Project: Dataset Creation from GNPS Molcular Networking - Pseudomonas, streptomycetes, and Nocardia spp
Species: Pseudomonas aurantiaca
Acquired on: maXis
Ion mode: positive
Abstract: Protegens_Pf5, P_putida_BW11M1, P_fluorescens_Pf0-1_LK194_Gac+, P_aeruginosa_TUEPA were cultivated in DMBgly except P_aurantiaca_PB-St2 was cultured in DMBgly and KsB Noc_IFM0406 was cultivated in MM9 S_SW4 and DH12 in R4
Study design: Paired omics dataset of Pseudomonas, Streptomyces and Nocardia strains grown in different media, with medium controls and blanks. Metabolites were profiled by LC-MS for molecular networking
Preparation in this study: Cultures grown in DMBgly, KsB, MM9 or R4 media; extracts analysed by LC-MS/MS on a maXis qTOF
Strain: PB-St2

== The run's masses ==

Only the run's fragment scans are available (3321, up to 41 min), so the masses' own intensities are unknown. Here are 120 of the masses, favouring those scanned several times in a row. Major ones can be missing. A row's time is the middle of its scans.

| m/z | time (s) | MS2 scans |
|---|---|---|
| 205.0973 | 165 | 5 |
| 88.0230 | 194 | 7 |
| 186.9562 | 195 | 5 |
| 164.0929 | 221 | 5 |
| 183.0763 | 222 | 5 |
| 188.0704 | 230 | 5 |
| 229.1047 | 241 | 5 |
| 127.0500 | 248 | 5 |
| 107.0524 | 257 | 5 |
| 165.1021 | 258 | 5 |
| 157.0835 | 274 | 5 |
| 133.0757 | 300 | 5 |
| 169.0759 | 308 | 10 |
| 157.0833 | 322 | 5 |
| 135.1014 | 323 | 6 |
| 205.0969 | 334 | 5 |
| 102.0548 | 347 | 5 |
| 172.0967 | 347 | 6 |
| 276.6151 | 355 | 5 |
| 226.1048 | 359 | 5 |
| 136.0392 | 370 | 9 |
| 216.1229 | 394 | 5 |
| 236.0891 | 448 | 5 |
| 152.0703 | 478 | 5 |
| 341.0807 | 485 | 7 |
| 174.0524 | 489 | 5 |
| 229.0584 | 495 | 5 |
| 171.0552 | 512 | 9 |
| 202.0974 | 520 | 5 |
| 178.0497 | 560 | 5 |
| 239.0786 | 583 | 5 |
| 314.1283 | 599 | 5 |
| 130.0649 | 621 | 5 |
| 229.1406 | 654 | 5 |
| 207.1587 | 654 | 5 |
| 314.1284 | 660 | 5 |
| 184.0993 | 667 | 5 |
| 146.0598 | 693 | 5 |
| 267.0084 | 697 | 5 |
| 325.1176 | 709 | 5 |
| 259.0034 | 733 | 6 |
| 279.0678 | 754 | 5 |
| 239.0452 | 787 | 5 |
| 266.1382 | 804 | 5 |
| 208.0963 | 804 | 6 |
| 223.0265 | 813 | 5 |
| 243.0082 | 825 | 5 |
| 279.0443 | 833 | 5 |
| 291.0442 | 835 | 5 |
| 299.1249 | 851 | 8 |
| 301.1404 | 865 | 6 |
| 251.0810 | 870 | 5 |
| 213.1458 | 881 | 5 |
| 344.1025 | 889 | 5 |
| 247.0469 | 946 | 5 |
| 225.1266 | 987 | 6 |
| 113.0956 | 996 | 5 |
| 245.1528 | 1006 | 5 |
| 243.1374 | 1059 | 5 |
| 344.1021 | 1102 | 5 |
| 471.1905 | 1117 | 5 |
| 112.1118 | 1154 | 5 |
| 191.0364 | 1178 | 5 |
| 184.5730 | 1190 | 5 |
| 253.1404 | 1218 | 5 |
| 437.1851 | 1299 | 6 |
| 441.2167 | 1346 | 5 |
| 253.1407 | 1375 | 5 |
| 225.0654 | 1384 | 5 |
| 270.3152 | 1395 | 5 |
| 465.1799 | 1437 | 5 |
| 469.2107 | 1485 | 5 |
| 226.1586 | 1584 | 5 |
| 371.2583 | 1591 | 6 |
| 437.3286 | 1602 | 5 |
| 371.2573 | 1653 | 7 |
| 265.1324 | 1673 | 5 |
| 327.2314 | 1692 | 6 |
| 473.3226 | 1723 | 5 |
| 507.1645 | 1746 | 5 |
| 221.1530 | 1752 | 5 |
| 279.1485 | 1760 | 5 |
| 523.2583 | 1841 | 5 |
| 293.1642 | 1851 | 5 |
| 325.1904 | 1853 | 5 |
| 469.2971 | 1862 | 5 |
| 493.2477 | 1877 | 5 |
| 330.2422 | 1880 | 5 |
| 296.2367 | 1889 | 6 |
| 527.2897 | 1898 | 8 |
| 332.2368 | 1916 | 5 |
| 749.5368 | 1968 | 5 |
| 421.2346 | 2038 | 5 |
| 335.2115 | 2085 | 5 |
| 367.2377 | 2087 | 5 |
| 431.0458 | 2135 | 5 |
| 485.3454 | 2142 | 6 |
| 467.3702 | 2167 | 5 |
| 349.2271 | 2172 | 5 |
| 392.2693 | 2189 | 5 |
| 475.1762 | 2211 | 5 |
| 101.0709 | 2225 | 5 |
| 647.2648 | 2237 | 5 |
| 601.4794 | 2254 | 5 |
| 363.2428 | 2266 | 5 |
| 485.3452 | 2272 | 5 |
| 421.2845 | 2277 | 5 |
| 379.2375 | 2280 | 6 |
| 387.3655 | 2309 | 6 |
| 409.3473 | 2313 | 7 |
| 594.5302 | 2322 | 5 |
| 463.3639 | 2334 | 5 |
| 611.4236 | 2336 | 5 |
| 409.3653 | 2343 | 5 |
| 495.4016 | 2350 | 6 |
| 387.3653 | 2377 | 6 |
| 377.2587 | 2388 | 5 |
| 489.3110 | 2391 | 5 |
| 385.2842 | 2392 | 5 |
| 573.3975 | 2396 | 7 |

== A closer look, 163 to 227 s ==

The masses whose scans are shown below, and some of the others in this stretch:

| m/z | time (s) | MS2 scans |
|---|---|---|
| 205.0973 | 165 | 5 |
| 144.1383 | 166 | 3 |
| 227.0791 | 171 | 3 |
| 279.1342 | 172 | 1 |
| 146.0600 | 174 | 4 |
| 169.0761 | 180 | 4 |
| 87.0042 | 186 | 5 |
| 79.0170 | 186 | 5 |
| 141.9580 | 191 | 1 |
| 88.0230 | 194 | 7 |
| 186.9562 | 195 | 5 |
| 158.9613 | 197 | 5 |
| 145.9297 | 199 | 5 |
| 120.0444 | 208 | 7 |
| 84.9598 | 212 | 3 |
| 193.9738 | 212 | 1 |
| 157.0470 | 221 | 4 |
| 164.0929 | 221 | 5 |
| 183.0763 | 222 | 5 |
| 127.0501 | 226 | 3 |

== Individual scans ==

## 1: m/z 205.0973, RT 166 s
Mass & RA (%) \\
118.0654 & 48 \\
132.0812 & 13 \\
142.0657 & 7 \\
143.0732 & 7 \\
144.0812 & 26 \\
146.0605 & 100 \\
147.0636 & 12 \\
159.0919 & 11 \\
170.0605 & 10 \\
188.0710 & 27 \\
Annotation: Neutral formula C11H12N2O2 ([M+H]+); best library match Tryptophan, SMILES NC(Cc1c[nH]c2ccccc12)C(=O)O. Belongs to Organoheterocyclic compounds > Indoles and derivatives.
Peak formulas, by exact mass:
  m/z 118.0654 C8H8N+ from *c1c[nH]c2ccccc12
  m/z 132.0812 C9H10N+ from *Cc1c[nH]c2ccccc12
  m/z 142.0657 C10H8N+
  m/z 144.0812 C10H10N+
  m/z 146.0605 C9H8NO+
  m/z 159.0919 C10H11N2+ tryptophan immonium
  m/z 170.0605 C11H8NO+
  m/z 188.0710 C11H10NO2+

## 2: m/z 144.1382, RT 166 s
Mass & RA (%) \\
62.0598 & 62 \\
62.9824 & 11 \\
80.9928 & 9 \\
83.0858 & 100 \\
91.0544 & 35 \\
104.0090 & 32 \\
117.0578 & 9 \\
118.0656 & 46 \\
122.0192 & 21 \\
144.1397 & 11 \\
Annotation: C8H18NO+; most likely C8H17NO as [M+H]+. No structure assigned.
Possible structures for C8H17NO [M+H]+ (probability):
  2-(cyclohexylamino)ethanol, OCCNC1CCCCC1: 13%
  other: 87%
Peak formulas, by exact mass:
  m/z 62.0598 C2H8NO+
  m/z 83.0858 C6H11+
  m/z 144.1397 C8H18NO+ (precursor)

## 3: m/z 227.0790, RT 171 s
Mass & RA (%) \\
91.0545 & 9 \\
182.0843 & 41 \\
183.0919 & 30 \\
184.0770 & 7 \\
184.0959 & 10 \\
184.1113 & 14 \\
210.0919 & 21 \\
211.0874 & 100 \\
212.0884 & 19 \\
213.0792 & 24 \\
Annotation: The ion is C11H12N2NaO2+. This ion alone may not settle the call. Some main peaks are unassigned, so the spectrum may be mixed.

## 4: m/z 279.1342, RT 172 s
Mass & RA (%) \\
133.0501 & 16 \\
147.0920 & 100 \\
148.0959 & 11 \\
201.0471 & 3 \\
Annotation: Best ion formula, uncertain: C14H19N2O4+.
Possible structures for C14H18N2O4 [M+H]+ (probability):
  alpha-ribazole, Cc1cc2ncn(C3OC(CO)C(O)C3O)c2cc1C: 47%
  other: 53%
Peak formulas, by exact mass:
  m/z 133.0501 C5H9O4+
  m/z 147.0920 C9H11N2+

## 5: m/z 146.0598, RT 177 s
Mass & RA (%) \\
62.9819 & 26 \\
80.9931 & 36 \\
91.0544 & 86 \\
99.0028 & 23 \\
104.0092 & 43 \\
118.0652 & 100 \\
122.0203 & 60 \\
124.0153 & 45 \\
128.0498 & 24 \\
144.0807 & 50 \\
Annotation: The ion is C9H8NO+. Some main peaks are unassigned, so the spectrum may be mixed.

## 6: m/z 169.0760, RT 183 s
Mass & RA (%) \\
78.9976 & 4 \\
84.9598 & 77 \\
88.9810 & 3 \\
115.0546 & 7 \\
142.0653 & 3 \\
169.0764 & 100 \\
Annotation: The ion is C11H9N2+. Possibly formed in the source.

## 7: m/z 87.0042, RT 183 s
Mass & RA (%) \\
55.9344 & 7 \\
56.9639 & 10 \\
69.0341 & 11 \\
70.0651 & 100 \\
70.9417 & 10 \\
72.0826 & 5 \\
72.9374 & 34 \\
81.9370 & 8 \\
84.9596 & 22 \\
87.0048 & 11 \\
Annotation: Likely inorganic or metal-containing ion.

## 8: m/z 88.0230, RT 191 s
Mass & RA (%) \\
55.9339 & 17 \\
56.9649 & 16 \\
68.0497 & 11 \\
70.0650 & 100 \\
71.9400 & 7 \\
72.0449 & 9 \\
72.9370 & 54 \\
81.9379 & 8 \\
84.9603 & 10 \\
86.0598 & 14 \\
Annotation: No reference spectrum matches. No formula scored well.

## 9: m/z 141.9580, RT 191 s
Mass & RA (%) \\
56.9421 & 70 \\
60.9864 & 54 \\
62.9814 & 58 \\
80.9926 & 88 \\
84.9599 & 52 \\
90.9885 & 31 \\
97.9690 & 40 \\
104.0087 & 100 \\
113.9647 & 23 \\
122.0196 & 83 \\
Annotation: Likely inorganic or metal-containing ion. This scan alone may not settle the call.

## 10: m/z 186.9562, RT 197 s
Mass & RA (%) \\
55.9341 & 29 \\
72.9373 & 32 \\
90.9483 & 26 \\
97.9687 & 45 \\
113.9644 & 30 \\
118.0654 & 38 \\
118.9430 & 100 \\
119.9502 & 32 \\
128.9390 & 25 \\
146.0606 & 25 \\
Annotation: Likely inorganic or metal-containing ion.

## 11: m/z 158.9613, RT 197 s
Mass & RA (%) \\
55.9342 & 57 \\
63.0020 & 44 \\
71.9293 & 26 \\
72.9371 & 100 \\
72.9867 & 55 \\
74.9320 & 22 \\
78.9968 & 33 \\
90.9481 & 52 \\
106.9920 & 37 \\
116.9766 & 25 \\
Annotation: Likely salt cluster ion. This scan alone may not settle the call.

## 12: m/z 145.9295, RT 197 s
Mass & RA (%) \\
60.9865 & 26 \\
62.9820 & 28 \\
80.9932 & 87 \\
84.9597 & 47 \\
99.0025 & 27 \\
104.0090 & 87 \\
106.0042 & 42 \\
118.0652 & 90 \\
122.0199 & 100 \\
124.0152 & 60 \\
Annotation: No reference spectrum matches. No formula scored well.

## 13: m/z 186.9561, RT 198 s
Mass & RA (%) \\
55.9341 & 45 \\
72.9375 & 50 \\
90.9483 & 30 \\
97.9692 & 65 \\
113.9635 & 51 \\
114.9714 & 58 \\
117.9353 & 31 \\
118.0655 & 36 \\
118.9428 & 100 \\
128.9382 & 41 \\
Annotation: Likely inorganic or metal-containing ion.

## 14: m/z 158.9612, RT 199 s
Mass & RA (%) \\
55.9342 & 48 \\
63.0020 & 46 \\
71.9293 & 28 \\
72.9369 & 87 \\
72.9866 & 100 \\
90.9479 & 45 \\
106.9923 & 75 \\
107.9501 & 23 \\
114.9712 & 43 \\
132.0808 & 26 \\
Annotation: Likely inorganic or metal-containing ion.

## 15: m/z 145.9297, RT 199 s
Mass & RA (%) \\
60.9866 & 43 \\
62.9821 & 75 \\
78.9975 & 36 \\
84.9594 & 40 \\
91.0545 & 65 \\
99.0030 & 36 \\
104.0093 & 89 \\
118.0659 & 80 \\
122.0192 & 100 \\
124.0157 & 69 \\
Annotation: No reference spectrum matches. No formula scored well.

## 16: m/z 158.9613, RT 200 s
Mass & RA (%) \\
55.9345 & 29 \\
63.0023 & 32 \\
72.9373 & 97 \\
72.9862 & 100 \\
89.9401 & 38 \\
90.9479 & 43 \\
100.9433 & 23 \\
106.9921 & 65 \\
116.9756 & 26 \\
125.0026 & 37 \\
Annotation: Likely salt cluster ion.

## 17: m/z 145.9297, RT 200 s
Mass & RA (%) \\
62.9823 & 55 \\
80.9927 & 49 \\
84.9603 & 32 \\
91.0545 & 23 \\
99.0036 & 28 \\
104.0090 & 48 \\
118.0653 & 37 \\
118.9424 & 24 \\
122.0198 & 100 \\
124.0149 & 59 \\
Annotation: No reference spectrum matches. No formula scored well.

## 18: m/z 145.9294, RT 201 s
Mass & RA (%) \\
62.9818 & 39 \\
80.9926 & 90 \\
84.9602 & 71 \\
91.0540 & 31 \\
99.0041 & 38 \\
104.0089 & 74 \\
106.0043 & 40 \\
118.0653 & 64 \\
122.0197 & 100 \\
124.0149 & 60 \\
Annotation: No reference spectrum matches. No formula scored well.

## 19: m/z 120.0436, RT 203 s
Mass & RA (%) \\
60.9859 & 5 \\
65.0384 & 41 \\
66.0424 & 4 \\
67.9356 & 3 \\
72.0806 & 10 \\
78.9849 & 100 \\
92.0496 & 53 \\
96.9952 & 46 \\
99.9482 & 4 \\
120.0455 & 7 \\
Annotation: The ion is C7H6NO+. Some main peaks are unassigned, so the spectrum may be mixed.

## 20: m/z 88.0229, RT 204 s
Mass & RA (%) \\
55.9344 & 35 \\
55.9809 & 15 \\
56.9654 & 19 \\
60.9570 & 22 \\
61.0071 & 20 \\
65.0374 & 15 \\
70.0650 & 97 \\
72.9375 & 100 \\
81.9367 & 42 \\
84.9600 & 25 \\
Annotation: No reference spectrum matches. No formula scored well.

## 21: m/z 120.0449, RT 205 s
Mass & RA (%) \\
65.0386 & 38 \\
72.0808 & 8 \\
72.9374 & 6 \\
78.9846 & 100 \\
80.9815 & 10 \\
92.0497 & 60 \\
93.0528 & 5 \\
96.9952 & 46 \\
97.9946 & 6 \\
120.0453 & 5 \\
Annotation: The ion is C7H6NO+. Some main peaks are unassigned, so the spectrum may be mixed.

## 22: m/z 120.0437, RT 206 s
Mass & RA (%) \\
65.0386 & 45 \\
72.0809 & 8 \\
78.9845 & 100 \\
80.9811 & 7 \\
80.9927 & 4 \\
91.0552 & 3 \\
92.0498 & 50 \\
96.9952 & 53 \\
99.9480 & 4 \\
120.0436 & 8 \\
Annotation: The ion is C7H6NO+. Some main peaks are unassigned, so the spectrum may be mixed.

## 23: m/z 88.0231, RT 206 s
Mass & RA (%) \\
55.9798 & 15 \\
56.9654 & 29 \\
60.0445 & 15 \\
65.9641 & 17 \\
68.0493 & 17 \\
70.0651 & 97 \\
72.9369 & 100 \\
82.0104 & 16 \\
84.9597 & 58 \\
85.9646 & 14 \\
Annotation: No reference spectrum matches. No formula scored well.

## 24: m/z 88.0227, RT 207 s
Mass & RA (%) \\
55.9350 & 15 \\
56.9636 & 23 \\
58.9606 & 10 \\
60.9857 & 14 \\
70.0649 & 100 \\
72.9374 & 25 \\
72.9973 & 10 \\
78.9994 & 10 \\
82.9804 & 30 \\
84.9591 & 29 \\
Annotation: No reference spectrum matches. No formula scored well.

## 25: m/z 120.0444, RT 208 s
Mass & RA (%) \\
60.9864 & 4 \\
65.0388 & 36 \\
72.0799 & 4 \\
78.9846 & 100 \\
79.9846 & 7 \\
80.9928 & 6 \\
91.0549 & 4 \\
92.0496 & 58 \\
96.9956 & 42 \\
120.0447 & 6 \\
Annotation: The ion is C7H6NO+. Some main peaks are unassigned, so the spectrum may be mixed.

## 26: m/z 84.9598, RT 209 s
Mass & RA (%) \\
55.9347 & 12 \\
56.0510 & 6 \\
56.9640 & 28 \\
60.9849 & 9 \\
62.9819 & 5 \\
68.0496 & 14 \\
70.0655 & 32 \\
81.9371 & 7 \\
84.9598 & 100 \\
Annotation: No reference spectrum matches. No formula scored well. Precursor loses CO to 56.9640.

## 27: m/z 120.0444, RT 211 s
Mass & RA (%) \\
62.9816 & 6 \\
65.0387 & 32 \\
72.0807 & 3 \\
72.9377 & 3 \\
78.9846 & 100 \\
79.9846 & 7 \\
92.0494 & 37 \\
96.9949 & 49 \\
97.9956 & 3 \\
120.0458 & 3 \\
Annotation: The ion is C7H6NO+. Some main peaks are unassigned, so the spectrum may be mixed.

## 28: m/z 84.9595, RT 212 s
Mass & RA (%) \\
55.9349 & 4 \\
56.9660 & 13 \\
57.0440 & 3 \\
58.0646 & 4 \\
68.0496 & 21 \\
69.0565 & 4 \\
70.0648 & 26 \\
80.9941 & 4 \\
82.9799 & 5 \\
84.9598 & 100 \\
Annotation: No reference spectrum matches. No formula scored well. Precursor loses CO to 56.9660.

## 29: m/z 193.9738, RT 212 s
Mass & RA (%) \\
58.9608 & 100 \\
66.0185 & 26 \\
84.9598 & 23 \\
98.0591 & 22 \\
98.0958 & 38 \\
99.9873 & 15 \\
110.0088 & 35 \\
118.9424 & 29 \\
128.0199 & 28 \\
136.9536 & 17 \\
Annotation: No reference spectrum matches. No formula scored well. Precursor loses C2H5NO2 to 118.9424.

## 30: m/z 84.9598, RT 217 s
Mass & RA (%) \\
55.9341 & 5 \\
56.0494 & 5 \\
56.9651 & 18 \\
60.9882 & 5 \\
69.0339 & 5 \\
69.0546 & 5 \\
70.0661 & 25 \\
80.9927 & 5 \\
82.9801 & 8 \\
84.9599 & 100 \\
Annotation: Likely inorganic or metal-containing ion.

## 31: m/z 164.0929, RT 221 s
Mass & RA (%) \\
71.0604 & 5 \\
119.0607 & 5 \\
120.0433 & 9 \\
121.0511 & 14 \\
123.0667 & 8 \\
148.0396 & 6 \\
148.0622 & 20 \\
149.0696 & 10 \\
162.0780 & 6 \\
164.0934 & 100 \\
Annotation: [M+H]+ of C7H9N5. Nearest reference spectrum 6-dimethylaminopurine, CN(C)c1ncnc2nc[nH]c12; the fit is partial, so an isomer is as likely. Compound class: Organoheterocyclic compounds / Imidazopyrimidines.
Peak formulas, by exact mass:
  m/z 71.0604 C3H7N2+
  m/z 120.0433 C5H4N4+•
  m/z 121.0511 C5H5N4+
  m/z 123.0667 C5H7N4+
  m/z 148.0622 C6H6N5+
  m/z 149.0696 C6H7N5+•
  m/z 164.0934 C7H10N5+ (precursor)

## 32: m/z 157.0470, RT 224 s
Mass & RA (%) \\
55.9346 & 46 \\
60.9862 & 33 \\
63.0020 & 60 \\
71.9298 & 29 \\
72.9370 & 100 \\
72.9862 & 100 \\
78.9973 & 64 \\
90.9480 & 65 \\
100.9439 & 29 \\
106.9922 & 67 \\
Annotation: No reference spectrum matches. No formula scored well.

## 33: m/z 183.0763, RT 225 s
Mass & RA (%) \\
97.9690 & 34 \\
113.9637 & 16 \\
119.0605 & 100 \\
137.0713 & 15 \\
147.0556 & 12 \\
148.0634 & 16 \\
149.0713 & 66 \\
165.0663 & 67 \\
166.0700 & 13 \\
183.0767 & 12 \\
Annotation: C8H11N2O3+; most likely C8H10N2O3 as [M+H]+. No structure assigned.
Peak formulas, by exact mass:
  m/z 119.0605 C7H7N2+
  m/z 137.0713 C7H9N2O+
  m/z 147.0556 C8H7N2O+
  m/z 148.0634 C8H8N2O+•
  m/z 165.0663 C8H9N2O2+
  m/z 183.0767 C8H11N2O3+ (precursor)

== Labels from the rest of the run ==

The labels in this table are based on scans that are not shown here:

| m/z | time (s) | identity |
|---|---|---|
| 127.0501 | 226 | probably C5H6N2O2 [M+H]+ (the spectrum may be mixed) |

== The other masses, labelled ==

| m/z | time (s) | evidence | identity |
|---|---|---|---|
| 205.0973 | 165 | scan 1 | putatively Tryptophan, C11H12N2O2 [M+H]+ |
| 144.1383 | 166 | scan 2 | probably C8H17NO [M+H]+ |
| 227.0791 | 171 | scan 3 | probably C11H12N2NaO2+ (the spectrum may be mixed) |
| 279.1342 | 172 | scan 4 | tentatively C14H19N2O4+ |
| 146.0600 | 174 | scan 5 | probably C9H8NO+ (the spectrum may be mixed) |
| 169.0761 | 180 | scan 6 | probably C11H9N2+ |
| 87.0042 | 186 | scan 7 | probably an inorganic or metal-containing ion |
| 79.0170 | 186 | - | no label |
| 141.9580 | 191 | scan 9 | probably an inorganic or metal-containing ion |
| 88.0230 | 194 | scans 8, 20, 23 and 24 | no label |
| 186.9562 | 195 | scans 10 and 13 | probably an inorganic or metal-containing ion |
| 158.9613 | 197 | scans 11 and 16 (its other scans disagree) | probably a salt cluster ion |
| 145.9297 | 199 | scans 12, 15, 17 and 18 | no label |
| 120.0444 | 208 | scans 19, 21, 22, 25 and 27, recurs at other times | probably C7H6NO+ (the spectrum may be mixed) (perhaps background, or a peak's tail) |
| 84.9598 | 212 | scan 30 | probably an inorganic or metal-containing ion |
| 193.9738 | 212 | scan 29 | no label |
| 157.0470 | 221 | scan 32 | no label |
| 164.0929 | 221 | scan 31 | tentatively 6-dimethylaminopurine or an isomer, C7H9N5 [M+H]+ |
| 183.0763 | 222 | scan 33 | probably C8H10N2O3 [M+H]+ |